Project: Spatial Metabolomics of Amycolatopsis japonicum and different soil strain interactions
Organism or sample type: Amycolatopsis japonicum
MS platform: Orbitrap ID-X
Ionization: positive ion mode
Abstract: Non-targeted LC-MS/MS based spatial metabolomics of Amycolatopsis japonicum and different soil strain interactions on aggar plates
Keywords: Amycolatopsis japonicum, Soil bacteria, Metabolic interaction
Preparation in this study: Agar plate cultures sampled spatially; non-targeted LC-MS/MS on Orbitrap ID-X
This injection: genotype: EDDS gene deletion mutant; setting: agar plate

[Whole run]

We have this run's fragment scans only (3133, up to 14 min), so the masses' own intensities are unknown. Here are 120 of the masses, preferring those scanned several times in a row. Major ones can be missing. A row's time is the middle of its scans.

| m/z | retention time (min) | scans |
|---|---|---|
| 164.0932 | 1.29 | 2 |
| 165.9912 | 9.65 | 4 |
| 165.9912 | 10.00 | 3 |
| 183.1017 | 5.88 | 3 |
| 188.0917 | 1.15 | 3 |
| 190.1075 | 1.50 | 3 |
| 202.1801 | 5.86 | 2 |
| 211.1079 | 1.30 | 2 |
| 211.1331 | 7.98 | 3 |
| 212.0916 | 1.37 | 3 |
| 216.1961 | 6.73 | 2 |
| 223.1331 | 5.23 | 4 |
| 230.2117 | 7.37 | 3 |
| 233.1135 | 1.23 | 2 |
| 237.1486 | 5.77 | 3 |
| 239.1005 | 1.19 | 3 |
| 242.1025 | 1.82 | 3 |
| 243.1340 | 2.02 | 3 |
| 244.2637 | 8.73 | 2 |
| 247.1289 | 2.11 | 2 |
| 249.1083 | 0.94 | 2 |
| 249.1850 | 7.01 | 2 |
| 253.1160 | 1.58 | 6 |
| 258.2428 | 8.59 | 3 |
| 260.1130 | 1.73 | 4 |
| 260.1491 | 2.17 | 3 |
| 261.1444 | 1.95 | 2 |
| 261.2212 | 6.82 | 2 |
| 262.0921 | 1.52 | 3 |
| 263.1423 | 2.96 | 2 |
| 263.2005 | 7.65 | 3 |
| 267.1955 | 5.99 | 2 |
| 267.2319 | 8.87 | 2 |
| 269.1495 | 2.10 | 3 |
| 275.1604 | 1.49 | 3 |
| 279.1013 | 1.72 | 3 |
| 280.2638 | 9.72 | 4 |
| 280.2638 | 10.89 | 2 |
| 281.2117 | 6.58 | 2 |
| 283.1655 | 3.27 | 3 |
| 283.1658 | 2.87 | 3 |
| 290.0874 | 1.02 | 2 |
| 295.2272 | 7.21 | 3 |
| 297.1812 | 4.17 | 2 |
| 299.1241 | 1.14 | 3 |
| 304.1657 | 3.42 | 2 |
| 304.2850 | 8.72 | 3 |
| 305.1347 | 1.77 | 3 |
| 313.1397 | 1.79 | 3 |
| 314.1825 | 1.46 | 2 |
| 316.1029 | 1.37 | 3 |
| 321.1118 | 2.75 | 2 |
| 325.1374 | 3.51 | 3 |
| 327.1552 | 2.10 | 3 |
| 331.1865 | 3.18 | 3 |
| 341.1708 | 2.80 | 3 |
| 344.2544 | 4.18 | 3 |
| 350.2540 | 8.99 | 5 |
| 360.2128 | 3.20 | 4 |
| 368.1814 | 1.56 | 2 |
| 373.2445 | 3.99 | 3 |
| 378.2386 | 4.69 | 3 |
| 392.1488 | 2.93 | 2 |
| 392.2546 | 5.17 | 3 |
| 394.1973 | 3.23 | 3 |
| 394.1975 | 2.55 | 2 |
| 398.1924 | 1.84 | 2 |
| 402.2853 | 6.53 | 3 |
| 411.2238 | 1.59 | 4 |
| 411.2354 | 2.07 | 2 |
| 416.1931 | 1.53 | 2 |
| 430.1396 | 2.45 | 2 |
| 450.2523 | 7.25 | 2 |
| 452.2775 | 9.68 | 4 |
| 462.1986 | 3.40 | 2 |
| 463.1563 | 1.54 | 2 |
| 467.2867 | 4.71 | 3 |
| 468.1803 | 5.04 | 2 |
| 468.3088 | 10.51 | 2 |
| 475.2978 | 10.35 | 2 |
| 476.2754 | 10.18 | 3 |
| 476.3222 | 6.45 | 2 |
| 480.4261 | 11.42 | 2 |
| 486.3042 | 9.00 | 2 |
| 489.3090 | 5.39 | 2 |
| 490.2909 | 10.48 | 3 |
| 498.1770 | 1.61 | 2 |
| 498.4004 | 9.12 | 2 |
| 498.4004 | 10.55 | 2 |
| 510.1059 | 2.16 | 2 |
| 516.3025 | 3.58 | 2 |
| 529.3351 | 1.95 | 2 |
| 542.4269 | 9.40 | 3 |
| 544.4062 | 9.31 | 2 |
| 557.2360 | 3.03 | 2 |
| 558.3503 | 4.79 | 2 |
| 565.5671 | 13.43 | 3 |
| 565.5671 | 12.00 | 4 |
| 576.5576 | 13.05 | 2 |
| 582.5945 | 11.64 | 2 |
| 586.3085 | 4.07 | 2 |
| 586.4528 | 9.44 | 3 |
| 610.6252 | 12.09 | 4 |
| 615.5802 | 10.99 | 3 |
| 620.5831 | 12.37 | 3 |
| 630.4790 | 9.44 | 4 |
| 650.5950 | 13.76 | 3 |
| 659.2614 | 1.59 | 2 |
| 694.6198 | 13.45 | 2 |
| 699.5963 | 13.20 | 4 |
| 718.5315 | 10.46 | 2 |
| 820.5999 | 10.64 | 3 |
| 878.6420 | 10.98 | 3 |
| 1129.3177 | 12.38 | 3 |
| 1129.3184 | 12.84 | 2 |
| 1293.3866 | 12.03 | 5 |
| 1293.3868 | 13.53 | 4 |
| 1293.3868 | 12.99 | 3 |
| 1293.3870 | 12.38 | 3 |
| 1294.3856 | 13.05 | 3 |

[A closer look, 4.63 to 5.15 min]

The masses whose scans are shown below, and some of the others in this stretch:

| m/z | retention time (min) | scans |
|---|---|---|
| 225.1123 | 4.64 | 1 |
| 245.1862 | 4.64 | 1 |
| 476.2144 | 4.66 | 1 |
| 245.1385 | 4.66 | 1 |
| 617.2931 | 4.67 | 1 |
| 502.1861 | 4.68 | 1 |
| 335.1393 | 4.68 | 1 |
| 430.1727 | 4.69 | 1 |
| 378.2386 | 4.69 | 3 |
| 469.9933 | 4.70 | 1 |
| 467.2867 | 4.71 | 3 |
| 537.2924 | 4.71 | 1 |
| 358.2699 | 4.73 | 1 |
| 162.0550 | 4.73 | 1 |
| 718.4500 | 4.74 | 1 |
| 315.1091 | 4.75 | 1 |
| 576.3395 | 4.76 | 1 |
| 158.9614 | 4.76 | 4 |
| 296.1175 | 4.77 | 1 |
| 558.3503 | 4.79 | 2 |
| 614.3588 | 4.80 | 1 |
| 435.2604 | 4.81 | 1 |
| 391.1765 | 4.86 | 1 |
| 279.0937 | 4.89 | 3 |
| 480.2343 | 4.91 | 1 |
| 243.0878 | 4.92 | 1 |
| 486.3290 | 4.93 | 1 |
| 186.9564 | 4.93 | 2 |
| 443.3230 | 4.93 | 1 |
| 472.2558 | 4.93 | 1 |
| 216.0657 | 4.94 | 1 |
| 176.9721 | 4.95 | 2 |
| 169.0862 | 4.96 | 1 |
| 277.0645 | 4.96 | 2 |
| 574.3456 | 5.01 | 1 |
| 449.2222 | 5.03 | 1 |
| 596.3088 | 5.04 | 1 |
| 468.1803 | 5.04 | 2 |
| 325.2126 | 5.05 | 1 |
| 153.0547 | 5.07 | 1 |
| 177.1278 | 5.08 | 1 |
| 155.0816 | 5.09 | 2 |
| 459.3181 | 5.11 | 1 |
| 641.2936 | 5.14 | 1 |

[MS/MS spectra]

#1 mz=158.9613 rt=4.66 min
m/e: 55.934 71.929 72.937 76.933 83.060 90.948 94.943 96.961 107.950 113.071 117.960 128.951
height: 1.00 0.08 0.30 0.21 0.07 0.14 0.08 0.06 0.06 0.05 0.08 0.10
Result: Likely salt cluster ion.

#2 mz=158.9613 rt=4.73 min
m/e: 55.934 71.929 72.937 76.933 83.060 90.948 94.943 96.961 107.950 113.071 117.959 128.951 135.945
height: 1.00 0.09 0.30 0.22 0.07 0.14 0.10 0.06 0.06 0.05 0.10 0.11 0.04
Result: Likely salt cluster ion.

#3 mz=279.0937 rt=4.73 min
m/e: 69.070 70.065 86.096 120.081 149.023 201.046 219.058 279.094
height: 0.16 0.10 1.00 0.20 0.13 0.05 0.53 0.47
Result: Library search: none. No confident formula. By mass alone: 120.081 C8H10N+, 86.096 C5H12N+, 70.065 C4H8N+, 69.070 C5H9+.

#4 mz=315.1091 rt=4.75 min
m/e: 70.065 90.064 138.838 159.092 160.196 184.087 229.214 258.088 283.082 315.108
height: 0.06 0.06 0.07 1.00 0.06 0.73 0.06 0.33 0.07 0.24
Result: C15H15N4O4+; most likely C15H14N4O4 as [M+H]+. No structure assigned. This scan alone may not settle the call.
Peak assignments: 315.108 = precursor; 283.082 = C14H11N4O3+ (CH4O lost); 258.088 = C13H12N3O3+ (C2H3NO lost); 184.087 = C11H10N3+; 159.092 = C10H11N2+; 70.065 = C4H8N+

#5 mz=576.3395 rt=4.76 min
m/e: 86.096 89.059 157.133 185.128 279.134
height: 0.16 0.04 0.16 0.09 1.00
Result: C29H46N5O7+; most likely C29H45N5O7 as [M+H]+. No structure assigned. Likely class: Polypeptides.
Peak assignments: 279.134 = C14H19N2O4+; 185.128 = C9H17N2O2+; 157.133 = C8H17N2O+; 86.096 = C5H12N+

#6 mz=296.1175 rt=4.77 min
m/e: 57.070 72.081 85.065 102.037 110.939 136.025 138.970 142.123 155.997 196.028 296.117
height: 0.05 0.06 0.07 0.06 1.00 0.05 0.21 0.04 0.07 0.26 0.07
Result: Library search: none. No confident formula. By mass alone: 85.065 C5H9O+, 72.081 C4H10N+.

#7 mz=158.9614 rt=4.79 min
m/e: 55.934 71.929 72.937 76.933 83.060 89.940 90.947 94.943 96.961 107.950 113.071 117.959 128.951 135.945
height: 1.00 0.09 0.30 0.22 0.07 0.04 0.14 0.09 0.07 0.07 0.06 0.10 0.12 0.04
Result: Likely salt cluster ion.

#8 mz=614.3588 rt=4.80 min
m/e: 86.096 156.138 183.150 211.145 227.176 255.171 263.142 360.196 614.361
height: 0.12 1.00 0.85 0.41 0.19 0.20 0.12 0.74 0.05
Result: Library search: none. Tentative formulas, best first: C37H48N3O5+, score 0.29. By mass alone: 156.138 C9H18NO+, 86.096 C5H12N+.

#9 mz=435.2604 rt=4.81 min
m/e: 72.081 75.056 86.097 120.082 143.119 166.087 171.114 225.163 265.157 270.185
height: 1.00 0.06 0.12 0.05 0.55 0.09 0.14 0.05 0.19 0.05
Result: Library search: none. No confident formula. By mass alone: 86.097 C5H12N+, 75.056 C2H7N2O+, 72.081 C4H10N+.

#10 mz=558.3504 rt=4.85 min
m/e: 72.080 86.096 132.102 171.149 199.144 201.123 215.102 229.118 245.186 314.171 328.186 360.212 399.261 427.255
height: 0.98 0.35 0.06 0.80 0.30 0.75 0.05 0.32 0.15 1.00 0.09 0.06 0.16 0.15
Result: C26H48N5O8+; most likely C26H47N5O8 as [M+H]+. No structure assigned.
Peak assignments: 427.255 = C20H35N4O6+; 360.212 = C16H30N3O6+; 328.186 = C15H26N3O5+; 314.171 = C14H24N3O5+; 245.186 = C12H25N2O3+; 229.118 = C10H17N2O4+; 215.102 = C9H15N2O4+; 201.123 = C9H17N2O3+; 199.144 = C10H19N2O2+; 171.149 = C9H19N2O+; 132.102 = C6H14NO2+; 86.096 = C5H12N+; 72.080 = C4H10N+

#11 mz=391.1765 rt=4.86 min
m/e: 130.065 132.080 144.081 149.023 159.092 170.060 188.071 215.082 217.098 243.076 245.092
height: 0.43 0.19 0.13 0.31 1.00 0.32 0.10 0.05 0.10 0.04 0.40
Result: Putatively H-trp-trp-oh (C22H22N4O3, [M+H]+): NC(Cc1c[nH]c2ccccc12)C(=O)NC(Cc1c[nH]c2ccccc12)C(=O)O Regioisomers cannot be ruled out by MS2. (Organic acids and derivatives / Carboxylic acids and derivatives).
Peak assignments: 245.092 = C13H13N2O3+; 243.076 = C13H11N2O3+; 217.098 = C12H13N2O2+; 215.082 = C12H11N2O2+; 188.071 = C11H10NO2+ from *C(Cc1c[nH]c2ccccc12)C(=O)O; 170.060 = C11H8NO+; 159.092 = C10H11N2+ tryptophan immonium; 149.023 = C8H5O3+; 144.081 = C10H10N+; 132.080 = C9H10N+ from *Cc1c[nH]c2ccccc12; 130.065 = C9H8N+ indolylmethyl (quinolinium)

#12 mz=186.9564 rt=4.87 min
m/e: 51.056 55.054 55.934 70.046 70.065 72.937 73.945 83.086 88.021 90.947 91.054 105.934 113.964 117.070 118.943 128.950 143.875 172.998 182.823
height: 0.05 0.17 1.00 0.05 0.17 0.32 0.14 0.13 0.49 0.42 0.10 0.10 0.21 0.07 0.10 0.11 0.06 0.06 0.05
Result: Likely inorganic or metal-containing ion.

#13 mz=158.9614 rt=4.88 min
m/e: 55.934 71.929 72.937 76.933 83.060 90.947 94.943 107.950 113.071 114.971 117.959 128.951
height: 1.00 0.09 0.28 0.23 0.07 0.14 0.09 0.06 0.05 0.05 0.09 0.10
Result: Likely salt cluster ion.

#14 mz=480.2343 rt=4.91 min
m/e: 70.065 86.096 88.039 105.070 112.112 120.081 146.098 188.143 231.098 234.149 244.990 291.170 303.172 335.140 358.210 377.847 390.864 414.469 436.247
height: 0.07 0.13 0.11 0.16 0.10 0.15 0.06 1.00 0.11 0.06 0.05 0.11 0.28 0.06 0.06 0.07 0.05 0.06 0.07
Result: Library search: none. Tentative formulas, best first: C23H34N3O8+, score 0.28. By mass alone: 120.081 C8H10N+, 112.112 C7H14N+, 105.070 C8H9+, 88.039 C3H6NO2+, 86.096 C5H12N+, 70.065 C4H8N+.

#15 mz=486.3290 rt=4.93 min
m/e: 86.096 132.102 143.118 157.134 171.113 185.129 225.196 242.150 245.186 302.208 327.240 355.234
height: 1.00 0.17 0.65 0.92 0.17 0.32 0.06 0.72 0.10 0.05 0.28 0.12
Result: C23H44N5O6+; most likely C23H43N5O6 as [M+H]+. No structure assigned.
Peak assignments: 355.234 = C17H31N4O4+; 327.240 = C16H31N4O3+; 302.208 = C14H28N3O4+; 245.186 = C12H25N2O3+; 242.150 = C11H20N3O3+; 225.196 = C13H25N2O+; 185.129 = C9H17N2O2+; 171.113 = C8H15N2O2+; 157.134 = C8H17N2O+; 143.118 = C7H15N2O+; 132.102 = C6H14NO2+; 86.096 = C5H12N+

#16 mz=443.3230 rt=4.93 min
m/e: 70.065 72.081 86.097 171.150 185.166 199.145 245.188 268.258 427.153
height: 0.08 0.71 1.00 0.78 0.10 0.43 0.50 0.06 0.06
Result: Ion formula probably C22H43N4O5+. The call may need more than this one scan.
Peak assignments: 86.097 = C5H12N+; 72.081 = C4H10N+; 70.065 = C4H8N+

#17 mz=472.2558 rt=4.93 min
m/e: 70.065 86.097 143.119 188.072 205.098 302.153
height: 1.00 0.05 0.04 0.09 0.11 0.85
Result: C24H34N5O5+; most likely C24H33N5O5 as [M+H]+. No structure assigned.
Candidates for C24H33N5O5 [M+H]+, with the chance of each: CCC(C)C(NC(=O)CN)C(=O)N1CCCC1C(=O)NC(Cc1c[nH]c2ccccc12)C(=O)O (in silico) 13%; CC(C)CC(NC(=O)CN)C(=O)N1CCCC1C(=O)NC(Cc1c[nH]c2ccccc12)C(=O)O (in silico) 9%; none of these 78%
Peak assignments: 302.153 = C21H20NO+; 86.097 = C5H12N+; 70.065 = C4H8N+

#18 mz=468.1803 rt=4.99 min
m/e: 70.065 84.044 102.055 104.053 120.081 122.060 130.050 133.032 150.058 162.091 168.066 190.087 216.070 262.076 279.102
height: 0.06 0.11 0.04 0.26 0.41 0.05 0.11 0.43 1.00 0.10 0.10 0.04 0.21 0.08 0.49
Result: C21H30N3O7S+; most likely C21H29N3O7S as [M+H]+. No structure assigned. Likely class: Carboxylic acids and derivatives.
Candidates for C21H29N3O7S [M+H]+, with the chance of each: CSCCC(NC(=O)CCC(NC(=O)C(Cc1ccccc1)NC(C)=O)C(=O)O)C(=O)O (in silico) 22%; none of these 78%
Peak assignments: 279.102 = C18H15O3+; 190.087 = C11H12NO2+; 168.066 = C8H10NO3+; 162.091 = C10H12NO+; 150.058 = C5H12NO2S+; 133.032 = C5H9O2S+; 130.050 = C5H8NO3+; 122.060 = C7H8NO+; 120.081 = C8H10N+; 104.053 = C4H10NS+; 102.055 = C4H8NO2+; 84.044 = C4H6NO+; 70.065 = C4H8N+

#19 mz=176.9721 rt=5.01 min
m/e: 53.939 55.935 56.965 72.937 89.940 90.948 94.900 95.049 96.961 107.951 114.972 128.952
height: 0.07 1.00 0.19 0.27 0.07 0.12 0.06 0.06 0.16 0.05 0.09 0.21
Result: Likely inorganic or metal-containing ion.

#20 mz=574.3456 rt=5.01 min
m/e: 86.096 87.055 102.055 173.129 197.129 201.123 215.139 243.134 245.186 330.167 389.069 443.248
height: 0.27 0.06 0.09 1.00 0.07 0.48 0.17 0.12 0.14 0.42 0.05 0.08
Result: C26H48N5O9+; most likely C26H47N5O9 as [M+H]+. No structure assigned. Likely class: Carboxylic acids and derivatives.
Peak assignments: 443.248 = C20H35N4O7+; 245.186 = C12H25N2O3+; 243.134 = C11H19N2O4+; 215.139 = C10H19N2O3+; 201.123 = C9H17N2O3+; 173.129 = C8H17N2O2+; 102.055 = C4H8NO2+; 87.055 = C3H7N2O+; 86.096 = C5H12N+

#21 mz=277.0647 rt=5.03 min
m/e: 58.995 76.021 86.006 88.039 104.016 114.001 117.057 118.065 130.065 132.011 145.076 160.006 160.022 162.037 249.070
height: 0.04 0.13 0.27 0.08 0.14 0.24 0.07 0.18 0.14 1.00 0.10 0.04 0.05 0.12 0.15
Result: C13H13N2O3S+; most likely C13H12N2O3S as [M+H]+. No structure assigned.
Candidates for C13H12N2O3S [M+H]+, with the chance of each: O=C(O)C1CSC(c2c[nH]c3ccccc23)C(=O)N1 (in silico) 9%; O=C(O)C1CSC(=O)C(c2c[nH]c3ccccc23)N1 (in silico) 4%; none of these 87%
Peak assignments: 249.070 = C12H13N2O2S+ (CO lost); 162.037 = C9H8NS+; 160.022 = C9H6NS+; 160.006 = C5H6NO3S+; 145.076 = C9H9N2+; 132.011 = C4H6NO2S+; 130.065 = C9H8N+; 118.065 = C8H8N+; 114.001 = C4H4NOS+; 104.016 = C3H6NOS+; 88.039 = C3H6NO2+; 86.006 = C3H4NS+; 76.021 = C2H6NS+; 58.995 = C2H3S+

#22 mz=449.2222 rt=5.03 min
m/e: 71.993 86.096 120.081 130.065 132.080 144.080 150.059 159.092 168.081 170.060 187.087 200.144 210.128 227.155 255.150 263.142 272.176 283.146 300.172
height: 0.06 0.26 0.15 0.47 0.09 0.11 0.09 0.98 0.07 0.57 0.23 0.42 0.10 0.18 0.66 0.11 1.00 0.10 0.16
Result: C22H33N4O4S+; most likely C22H32N4O4S as [M+H]+. No structure assigned.
Candidates for C22H32N4O4S [M+H]+, with the chance of each: CSCCC(NC(=O)C(CC(C)C)NC(=O)C(N)Cc1c[nH]c2ccccc12)C(=O)O 15%; CCC(C)C(NC(=O)C(N)Cc1c[nH]c2ccccc12)C(=O)NC(CCSC)C(=O)O 14%; none of these 71%
Peak assignments: 300.172 = C19H24O3+•; 283.146 = C14H23N2O2S+; 263.142 = C11H23N2O3S+; 255.150 = C16H19N2O+; 210.128 = C15H16N+; 200.144 = C14H18N+; 187.087 = C11H11N2O+; 170.060 = C11H8NO+; 159.092 = C10H11N2+; 150.059 = C5H12NO2S+; 144.080 = C10H10N+; 132.080 = C9H10N+; 130.065 = C9H8N+; 120.081 = C8H10N+; 86.096 = C5H12N+

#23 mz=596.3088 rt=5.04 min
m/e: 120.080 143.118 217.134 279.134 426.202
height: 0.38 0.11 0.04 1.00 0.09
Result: C31H42N5O7+; most likely C31H41N5O7 as [M+H]+. No structure assigned.
Candidates for C31H41N5O7 [M+H]+, with the chance of each: CCC(C)C(NC(=O)CN)C(=O)NC(Cc1ccccc1)C(=O)N1CCCC1C(=O)NC(Cc1ccc(O)cc1)C(=O)O (in silico) 10%; none of these 90%
Peak assignments: 426.202 = C23H28N3O5+; 279.134 = C14H19N2O4+; 217.134 = C13H17N2O+; 143.118 = C7H15N2O+; 120.080 = C8H10N+

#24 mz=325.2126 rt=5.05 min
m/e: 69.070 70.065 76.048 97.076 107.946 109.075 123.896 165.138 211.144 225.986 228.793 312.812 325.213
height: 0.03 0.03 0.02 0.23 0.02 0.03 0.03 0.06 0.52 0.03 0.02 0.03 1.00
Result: Composition C17H29N2O4+; not identified further. Likely class: Carboxylic acids and derivatives.
Peak assignments: 325.213 = precursor; 211.144 = C11H19N2O2+; 165.138 = C10H17N2+; 109.075 = C6H9N2+; 97.076 = C5H9N2+; 70.065 = C4H8N+; 69.070 = C5H9+

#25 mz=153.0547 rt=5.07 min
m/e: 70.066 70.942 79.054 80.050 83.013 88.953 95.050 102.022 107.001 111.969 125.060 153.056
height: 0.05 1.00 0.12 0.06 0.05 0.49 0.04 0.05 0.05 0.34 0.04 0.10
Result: Composition C8H9O3+; not identified further. Possibly formed in the source. Some main peaks are unassigned, so the spectrum may be mixed.

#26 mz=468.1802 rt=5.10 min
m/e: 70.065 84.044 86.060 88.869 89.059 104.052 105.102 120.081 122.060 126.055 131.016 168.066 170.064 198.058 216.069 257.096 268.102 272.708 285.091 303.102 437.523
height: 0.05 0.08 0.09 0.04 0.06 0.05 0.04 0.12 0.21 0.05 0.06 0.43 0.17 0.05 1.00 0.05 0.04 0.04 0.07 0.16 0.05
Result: C21H30N3O7S+; most likely C21H29N3O7S as [M+H]+. No structure assigned. Likely class: Carboxylic acids and derivatives. This scan alone may not settle the call.
Candidates for C21H29N3O7S [M+H]+, with the chance of each: CSCCC(NC(=O)CCC(NC(=O)C(Cc1ccccc1)NC(C)=O)C(=O)O)C(=O)O (in silico) 18%; none of these 82%
Peak assignments: 303.102 = C20H15O3+; 216.069 = C9H14NO3S+; 198.058 = C9H12NO2S+; 170.064 = C8H12NOS+; 168.066 = C8H10NO3+; 131.016 = C5H7O2S+; 126.055 = C6H8NO2+; 122.060 = C7H8NO+; 120.081 = C8H10N+; 105.102 = C4H13N2O+; 104.052 = C4H10NS+; 89.059 = C4H9O2+; 86.060 = C4H8NO+; 84.044 = C4H6NO+; 70.065 = C4H8N+

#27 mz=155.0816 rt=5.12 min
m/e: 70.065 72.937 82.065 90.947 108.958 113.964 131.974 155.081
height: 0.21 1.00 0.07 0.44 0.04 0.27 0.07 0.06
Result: Ion formula probably C7H11N2O2+. Some main peaks are unassigned, so the spectrum may be mixed.

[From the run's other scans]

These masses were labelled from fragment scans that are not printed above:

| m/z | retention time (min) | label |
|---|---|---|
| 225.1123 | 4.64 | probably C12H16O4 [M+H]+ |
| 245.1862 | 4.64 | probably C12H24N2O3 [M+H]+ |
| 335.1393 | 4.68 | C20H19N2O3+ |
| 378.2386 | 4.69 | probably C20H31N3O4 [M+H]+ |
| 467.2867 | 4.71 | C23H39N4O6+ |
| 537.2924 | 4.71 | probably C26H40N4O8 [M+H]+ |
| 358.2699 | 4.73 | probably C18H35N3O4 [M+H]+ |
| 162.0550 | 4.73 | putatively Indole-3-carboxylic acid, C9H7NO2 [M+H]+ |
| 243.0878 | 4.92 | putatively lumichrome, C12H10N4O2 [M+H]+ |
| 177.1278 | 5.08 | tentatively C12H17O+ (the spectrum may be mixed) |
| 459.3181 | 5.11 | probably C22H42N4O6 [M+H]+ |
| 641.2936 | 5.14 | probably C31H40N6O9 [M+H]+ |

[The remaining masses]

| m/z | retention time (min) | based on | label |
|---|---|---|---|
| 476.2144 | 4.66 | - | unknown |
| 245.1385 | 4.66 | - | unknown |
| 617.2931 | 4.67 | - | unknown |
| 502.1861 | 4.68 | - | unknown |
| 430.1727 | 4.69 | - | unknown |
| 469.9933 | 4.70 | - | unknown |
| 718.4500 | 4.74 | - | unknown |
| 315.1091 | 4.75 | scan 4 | probably C15H14N4O4 [M+H]+ |
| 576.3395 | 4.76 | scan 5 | probably C29H45N5O7 [M+H]+ |
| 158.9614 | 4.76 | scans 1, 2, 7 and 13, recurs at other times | probably a salt cluster ion (perhaps background, or a peak's tail) |
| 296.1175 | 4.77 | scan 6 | unknown |
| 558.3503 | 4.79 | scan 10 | probably C26H47N5O8 [M+H]+ |
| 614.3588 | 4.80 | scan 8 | unknown |
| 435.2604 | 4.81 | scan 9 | unknown |
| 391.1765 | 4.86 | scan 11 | putatively H-trp-trp-oh, C22H22N4O3 [M+H]+ |
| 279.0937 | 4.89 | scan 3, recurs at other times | unknown (perhaps background, or a peak's tail) |
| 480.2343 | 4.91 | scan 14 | unknown |
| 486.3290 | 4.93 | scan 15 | probably C23H43N5O6 [M+H]+ |
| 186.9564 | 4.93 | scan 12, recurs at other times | probably an inorganic or metal-containing ion (perhaps background, or a peak's tail) |
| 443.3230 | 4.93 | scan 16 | tentatively C22H43N4O5+ |
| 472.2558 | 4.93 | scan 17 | probably C24H33N5O5 [M+H]+ |
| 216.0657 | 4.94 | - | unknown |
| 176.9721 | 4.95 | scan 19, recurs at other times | probably an inorganic or metal-containing ion (perhaps background, or a peak's tail) |
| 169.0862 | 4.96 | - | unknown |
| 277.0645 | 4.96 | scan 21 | probably C13H12N2O3S [M+H]+ |
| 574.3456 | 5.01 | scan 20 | probably C26H47N5O9 [M+H]+ |
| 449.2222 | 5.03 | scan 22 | probably C22H32N4O4S [M+H]+ |
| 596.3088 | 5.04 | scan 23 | probably C31H41N5O7 [M+H]+ |
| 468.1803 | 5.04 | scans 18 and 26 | probably C21H29N3O7S [M+H]+ |
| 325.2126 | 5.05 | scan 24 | C17H29N2O4+ |
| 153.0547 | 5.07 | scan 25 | probably C8H9O3+ (the spectrum may be mixed) |
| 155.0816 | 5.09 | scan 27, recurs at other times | tentatively C7H11N2O2+ (the spectrum may be mixed) (perhaps background, or a peak's tail) |